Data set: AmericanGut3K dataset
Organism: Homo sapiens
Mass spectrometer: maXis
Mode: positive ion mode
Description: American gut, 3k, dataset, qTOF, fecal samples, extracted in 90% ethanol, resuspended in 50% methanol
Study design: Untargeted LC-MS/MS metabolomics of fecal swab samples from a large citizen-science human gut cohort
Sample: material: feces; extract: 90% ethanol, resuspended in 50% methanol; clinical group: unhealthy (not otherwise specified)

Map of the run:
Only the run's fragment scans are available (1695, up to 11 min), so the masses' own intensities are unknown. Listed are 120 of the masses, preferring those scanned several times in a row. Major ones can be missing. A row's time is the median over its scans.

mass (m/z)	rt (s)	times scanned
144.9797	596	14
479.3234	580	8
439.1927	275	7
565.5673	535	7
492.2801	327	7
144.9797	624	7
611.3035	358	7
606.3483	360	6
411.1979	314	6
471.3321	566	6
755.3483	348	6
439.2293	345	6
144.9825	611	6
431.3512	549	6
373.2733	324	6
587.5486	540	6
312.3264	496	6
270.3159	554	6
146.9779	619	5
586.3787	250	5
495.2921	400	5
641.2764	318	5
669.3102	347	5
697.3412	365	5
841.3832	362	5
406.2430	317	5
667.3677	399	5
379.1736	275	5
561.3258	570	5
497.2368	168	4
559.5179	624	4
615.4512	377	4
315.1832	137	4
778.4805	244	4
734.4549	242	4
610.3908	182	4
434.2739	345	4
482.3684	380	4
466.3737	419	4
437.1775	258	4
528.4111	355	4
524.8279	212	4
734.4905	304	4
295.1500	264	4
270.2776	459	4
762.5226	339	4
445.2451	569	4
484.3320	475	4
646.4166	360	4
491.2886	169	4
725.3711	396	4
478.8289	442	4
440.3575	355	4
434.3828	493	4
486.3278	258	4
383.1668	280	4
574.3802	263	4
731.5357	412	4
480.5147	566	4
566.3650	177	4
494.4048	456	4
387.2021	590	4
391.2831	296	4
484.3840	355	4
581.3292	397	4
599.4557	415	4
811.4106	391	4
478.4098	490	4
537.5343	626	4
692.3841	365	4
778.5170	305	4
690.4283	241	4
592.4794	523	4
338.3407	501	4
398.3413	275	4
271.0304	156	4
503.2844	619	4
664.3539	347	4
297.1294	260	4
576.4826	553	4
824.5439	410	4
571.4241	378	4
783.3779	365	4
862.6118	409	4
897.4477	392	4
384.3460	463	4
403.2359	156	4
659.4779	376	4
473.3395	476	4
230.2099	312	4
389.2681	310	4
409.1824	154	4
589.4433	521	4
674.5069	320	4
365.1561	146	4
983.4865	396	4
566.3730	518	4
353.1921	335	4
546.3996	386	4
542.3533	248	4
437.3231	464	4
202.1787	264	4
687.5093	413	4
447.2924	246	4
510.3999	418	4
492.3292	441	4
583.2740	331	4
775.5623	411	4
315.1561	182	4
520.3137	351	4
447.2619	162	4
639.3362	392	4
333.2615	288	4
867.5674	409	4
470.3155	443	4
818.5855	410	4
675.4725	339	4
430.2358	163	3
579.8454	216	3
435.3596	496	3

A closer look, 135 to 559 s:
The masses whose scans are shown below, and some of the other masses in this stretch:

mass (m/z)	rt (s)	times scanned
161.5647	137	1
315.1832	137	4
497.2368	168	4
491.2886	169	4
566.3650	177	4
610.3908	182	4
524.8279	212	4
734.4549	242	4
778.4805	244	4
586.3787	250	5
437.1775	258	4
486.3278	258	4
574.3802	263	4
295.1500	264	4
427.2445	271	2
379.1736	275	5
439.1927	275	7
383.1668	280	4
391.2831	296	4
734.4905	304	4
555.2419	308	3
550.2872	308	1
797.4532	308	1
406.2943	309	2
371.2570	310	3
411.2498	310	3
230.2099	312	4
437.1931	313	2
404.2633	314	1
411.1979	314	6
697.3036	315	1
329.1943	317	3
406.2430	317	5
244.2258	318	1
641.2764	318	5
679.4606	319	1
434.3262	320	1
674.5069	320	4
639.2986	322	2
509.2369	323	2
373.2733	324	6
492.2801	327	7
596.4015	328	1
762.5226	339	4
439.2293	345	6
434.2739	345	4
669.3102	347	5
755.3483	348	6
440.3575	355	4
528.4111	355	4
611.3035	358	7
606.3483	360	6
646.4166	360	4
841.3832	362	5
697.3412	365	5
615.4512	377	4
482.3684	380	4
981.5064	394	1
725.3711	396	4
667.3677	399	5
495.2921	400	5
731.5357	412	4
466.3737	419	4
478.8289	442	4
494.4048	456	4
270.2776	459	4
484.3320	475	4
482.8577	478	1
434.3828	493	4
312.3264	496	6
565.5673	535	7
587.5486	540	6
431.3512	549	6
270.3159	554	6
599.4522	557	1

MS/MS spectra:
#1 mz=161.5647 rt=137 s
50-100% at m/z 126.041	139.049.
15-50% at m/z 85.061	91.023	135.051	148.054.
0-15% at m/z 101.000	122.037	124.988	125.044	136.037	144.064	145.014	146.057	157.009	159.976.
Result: Not annotated.

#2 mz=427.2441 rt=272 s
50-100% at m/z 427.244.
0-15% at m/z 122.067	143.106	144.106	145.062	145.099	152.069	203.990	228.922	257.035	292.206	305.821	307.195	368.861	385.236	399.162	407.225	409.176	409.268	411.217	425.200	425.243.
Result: Best ion formula, uncertain: C24H36NaO5+. This scan alone may not settle the call.

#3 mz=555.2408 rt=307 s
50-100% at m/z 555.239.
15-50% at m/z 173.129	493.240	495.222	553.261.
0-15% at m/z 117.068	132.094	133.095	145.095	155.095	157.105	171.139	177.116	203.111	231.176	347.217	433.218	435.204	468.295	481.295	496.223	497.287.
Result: Best ion formula, uncertain: C25H40NaO12+. (p = 0.54).
Peak formulas, by exact mass: 347.217: C19H32NaO4+ | 433.218: C22H34NaO7+ | 493.240: C24H38NaO9+ | 555.239: precursor

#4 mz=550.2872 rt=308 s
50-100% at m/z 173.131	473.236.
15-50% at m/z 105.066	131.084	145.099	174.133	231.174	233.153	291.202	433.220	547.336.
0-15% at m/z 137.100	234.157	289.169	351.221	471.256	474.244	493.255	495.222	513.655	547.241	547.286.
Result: Best ion formula, uncertain: C25H44NO12+. This scan alone may not settle the call. (p = 0.78).
Peak formulas, by exact mass: 131.084: C10H11+ | 173.131: C13H17+ | 231.174: C16H23O+ | 233.153: C15H21O2+ | 433.220: C24H33O7+ | 471.256: C24H39O9+ | 473.236: C23H37O10+ | 474.244: C23H38O10+•

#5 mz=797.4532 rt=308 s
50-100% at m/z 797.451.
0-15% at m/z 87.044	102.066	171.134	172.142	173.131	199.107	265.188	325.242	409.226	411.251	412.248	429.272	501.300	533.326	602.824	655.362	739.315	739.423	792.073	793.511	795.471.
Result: Best ion formula, uncertain: C36H70NaO17+. This ion alone may not settle the call.

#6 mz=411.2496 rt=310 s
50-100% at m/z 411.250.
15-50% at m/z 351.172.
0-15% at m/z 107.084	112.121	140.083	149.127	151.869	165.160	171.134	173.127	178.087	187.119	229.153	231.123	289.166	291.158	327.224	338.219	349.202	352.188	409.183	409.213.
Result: Best ion formula, uncertain: C24H36NaO4+. This scan alone may not settle the call.

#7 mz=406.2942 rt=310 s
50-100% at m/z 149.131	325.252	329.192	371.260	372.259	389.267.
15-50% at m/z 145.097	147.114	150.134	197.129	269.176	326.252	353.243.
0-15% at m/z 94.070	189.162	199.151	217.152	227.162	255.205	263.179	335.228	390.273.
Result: The ion is C24H40NO4+. This scan alone may not settle the call.

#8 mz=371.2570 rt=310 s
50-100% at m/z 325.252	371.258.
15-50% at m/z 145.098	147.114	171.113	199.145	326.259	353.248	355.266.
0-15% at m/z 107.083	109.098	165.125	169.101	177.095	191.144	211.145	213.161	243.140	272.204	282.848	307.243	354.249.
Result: The ion is C24H35O3+. May be an in-source fragment.

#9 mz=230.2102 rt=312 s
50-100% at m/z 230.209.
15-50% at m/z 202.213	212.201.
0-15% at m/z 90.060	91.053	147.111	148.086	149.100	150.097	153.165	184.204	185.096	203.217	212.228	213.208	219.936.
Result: The ion is C13H28NO2+. This scan alone may not settle the call.

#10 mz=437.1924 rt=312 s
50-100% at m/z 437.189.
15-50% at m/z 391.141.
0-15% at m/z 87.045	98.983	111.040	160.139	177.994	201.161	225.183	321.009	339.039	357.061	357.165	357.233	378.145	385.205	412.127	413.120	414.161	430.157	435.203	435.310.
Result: Best ion formula, uncertain: C24H30NaO6+. This scan alone may not settle the call.

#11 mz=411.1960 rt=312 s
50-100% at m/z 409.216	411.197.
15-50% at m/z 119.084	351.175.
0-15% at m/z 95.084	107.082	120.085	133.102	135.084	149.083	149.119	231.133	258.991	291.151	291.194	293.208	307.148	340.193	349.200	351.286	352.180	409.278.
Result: Best ion formula, uncertain: C19H32NaO8+. This scan alone may not settle the call.

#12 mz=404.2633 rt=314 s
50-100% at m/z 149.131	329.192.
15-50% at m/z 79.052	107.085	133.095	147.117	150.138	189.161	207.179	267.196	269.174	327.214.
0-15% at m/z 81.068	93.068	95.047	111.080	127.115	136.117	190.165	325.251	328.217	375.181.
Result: Best ion formula, uncertain: C20H38NO7+. This scan alone may not settle the call.

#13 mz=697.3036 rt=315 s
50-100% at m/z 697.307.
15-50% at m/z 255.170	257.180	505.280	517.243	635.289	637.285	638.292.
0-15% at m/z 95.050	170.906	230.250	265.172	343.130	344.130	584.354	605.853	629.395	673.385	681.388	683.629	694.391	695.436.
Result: Best ion formula, uncertain: C32H50NaO15+. This scan alone may not settle the call.

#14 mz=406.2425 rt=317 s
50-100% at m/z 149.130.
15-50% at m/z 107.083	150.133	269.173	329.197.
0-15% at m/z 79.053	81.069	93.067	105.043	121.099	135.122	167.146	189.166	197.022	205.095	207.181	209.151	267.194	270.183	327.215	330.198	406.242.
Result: Best ion formula, uncertain: C19H36NO8+. This scan alone may not settle the call. Some main peaks are unassigned, so the spectrum may be mixed.

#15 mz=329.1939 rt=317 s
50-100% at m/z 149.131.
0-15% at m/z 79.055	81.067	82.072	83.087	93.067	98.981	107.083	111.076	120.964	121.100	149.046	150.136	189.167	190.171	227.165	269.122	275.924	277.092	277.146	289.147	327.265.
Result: Ion C17H29O6+, likely [M+H]+ of C17H28O6; structure open. This scan alone may not settle the call. (p = 0.74).
Peak formulas, by exact mass: 79.055: C6H7+ | 121.100: C9H13+ | 149.131: C11H17+

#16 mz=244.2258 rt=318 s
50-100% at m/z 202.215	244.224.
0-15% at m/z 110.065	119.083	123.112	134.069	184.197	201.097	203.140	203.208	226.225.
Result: Tentative formulas, best first: C14H30NO2+, score 0.09. Neutral losses: C2H2O to 202.215.

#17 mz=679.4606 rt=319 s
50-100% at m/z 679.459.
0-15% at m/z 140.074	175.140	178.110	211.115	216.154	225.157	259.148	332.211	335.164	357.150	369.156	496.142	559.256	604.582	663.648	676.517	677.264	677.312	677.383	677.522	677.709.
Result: The ion is C33H68NaO12+. This ion alone may not settle the call.

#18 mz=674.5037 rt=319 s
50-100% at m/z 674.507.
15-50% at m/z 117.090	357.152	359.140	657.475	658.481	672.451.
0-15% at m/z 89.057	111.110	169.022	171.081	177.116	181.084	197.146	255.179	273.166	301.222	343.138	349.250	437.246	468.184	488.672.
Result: The ion is C33H72NO12+. This scan alone may not settle the call.

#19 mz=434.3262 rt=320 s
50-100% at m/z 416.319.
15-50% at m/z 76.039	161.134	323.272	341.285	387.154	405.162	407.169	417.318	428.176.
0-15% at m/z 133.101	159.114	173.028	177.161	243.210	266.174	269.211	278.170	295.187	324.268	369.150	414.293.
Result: The ion is C26H44NO4+. Some main peaks are unassigned, so the spectrum may be mixed.

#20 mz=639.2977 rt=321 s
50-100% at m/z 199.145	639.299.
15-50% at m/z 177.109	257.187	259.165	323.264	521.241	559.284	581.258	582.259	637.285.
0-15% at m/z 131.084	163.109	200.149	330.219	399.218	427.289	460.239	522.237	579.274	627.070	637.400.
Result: Best ion formula, uncertain: C30H48NaO13+. This scan alone may not settle the call. (p = 0.80).
Peak formulas, by exact mass: 163.109: C9H16NaO+ | 257.187: C16H26NaO+ | 259.165: C15H24NaO2+ | 330.219: C21H30O3+• | 427.289: C20H43O9+ | 460.239: C24H37NaO7+• | 559.284: C29H44NaO9+ | 579.274: C28H44NaO11+ | 639.299: precursor

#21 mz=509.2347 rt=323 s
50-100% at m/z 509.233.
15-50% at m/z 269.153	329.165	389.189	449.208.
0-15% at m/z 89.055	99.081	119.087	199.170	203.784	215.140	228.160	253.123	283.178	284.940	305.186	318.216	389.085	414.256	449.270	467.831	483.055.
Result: Best ion formula, uncertain: C24H38NaO10+. This scan alone may not settle the call.

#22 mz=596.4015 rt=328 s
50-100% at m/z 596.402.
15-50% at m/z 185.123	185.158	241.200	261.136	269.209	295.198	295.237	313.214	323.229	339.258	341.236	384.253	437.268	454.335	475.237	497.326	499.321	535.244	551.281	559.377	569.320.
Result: Best ion formula, uncertain: C30H54N5O7+. (p = 0.57).
Peak formulas, by exact mass: 295.237: C17H31N2O2+ | 323.229: C13H31N4O5+ | 339.258: C14H35N4O5+ | 341.236: C22H31NO2+• | 497.326: C29H43N3O4+• | 499.321: C25H45N3O7+• | 596.402: precursor
Possible structures for C30H53N5O7 [M+H]+ (probability): Isariin B, CCCCCCC1CC(=O)NCC(=O)NC(C(C)C)C(=O)NC(CC(C)C)C(=O)NC(C)C(=O)NC(C(C)C)C(=O)O1: 29% | CCCCC(C)C1CC(=O)NCC(=O)NC(C(C)C)C(=O)NC(CC(C)C)C(=O)NC(C)C(=O)NC(C(C)C)C(=O)O1: 15% | emericellamide D, CCCCCCC(C)C1CC(=O)NCC(=O)NC(C(C)C)C(=O)NC(CC(C)C)C(=O)NC(C)C(=O)NC(C)C(=O)O1: 4% | emericellamide C, CCCCCCCC1OC(=O)C(C)NC(=O)C(C)NC(=O)C(CC(C)C)NC(=O)C(C(C)C)NC(=O)CNC(=O)C1C: 4% | something else: 48%

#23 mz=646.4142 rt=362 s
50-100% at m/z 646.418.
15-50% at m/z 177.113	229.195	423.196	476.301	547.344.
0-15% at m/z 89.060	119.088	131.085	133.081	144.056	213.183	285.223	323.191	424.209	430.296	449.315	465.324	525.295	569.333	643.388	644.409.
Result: Fragments with one fitting formula: 131.085 C10H11+, 89.060 C4H9O2+. Commonly read as 89.060 (polyethylene glycol unit), though other structures fit.

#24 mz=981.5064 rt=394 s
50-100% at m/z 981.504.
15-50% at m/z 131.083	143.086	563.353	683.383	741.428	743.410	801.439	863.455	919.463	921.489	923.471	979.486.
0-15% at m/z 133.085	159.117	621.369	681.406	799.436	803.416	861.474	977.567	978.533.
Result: Best ion formula, uncertain: C48H78NaO19+. This scan alone may not settle the call. (p = 0.69).
Peak formulas, by exact mass: 143.086: C11H11+ | 159.117: C12H15+ | 621.369: C27H57O15+ | 801.439: C42H66NaO13+ | 803.416: C41H64NaO14+ | 981.504: precursor
Possible structures for C48H78O19 [M+Na]+ (probability): Mabioside A, CC(C)=CCC1OC(=O)C2C3CCC4C5(C)CCC(OC6OC(COC7OC(C)C(O)C(O)C7O)C(O)C(O)C6O)C(C)(C)C5CCC4(C)C3(C)C(OC3OC(CO)C(O)C(O)C3O)OC12C: 10% | something else: 90%

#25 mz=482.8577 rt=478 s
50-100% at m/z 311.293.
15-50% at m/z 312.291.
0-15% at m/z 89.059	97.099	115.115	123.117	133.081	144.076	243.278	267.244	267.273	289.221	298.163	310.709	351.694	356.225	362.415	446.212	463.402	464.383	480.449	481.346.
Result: Fragments with one fitting formula: 144.076 C5H10N3O2+, 123.117 C9H15+, 89.059 C4H9O2+.

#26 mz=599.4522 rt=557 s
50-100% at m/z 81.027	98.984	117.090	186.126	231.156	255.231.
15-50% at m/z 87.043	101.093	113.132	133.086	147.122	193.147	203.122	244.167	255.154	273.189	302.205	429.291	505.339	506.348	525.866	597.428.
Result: Fragments with one fitting formula: 113.132 C8H17+, 87.043 C4H7O2+.

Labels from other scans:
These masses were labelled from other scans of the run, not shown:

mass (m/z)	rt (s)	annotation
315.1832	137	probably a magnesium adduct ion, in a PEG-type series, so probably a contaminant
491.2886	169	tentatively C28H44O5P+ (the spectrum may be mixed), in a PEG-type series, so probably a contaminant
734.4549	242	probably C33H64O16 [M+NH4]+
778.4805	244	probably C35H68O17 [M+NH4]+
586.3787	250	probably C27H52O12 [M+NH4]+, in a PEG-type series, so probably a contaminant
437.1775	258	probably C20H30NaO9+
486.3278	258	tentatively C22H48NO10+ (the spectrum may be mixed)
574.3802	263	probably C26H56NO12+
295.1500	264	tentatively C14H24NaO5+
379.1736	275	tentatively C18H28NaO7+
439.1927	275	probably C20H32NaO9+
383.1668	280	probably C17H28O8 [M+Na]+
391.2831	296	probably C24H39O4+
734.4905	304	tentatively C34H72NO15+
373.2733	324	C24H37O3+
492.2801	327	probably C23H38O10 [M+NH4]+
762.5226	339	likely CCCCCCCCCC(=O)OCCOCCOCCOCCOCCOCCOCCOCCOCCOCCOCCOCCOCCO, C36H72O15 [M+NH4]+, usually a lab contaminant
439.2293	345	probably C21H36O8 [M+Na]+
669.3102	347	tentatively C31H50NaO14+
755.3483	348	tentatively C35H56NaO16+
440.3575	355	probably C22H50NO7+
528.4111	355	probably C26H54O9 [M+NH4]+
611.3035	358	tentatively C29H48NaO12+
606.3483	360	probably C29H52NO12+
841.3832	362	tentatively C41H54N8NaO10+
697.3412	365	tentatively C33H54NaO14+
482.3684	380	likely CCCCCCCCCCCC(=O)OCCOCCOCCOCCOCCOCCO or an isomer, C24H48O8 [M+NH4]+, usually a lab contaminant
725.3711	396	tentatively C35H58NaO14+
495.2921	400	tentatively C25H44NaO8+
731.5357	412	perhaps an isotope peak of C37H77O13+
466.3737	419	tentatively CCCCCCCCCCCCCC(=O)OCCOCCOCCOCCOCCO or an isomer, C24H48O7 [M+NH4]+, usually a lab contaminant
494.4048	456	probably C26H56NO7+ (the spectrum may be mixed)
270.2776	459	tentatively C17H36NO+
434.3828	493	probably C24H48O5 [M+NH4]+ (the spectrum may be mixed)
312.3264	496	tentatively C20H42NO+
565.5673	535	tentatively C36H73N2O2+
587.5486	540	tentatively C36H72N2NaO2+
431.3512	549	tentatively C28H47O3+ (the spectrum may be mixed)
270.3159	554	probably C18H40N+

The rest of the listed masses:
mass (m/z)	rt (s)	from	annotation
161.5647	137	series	likely a PEG-type polymer or detergent, in a series with steps of C2H4O
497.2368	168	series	likely a PEG-type polymer or detergent, in a series with steps of C2H4O
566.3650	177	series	likely a PEG-type polymer or detergent, in a series with steps of C2H4O
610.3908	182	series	likely a PEG-type polymer or detergent, in a series with steps of C2H4O
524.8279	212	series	likely a PEG-type polymer or detergent, in a series with steps of C2H4O
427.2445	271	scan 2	tentatively C24H36NaO5+
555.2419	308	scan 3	tentatively C25H40NaO12+
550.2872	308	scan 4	tentatively C25H44NO12+
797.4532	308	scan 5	tentatively C36H70NaO17+
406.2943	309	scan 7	probably C24H40NO4+
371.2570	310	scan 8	probably C24H35O3+
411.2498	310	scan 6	tentatively C24H36NaO4+
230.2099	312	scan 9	probably C13H28NO2+
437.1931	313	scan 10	tentatively C24H30NaO6+
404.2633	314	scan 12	tentatively C20H38NO7+
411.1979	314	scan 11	tentatively C19H32NaO8+
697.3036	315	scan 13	tentatively C32H50NaO15+
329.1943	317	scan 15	probably C17H28O6 [M+H]+
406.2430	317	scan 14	tentatively C19H36NO8+ (the spectrum may be mixed)
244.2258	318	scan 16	no label
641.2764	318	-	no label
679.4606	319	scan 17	probably C33H68NaO12+
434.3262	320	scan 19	probably C26H44NO4+ (the spectrum may be mixed)
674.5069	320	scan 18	probably C33H72NO12+
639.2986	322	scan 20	tentatively C30H48NaO13+
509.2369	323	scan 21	tentatively C24H38NaO10+
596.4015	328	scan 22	tentatively C30H54N5O7+
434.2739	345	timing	probably [M+NH4]+ of the molecule that gives 439.2293 (C21H36O8)
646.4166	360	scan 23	no label
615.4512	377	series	likely a PEG-type polymer or detergent, in a series with steps of C2H4O
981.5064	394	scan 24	tentatively C48H78NaO19+
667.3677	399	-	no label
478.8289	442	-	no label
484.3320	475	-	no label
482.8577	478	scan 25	no label
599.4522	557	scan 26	no label

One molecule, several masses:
- At 345 s, 2 masses probably come from one molecule, C21H36O8: 439.2293 [M+Na]+ and 434.2739 [M+NH4]+.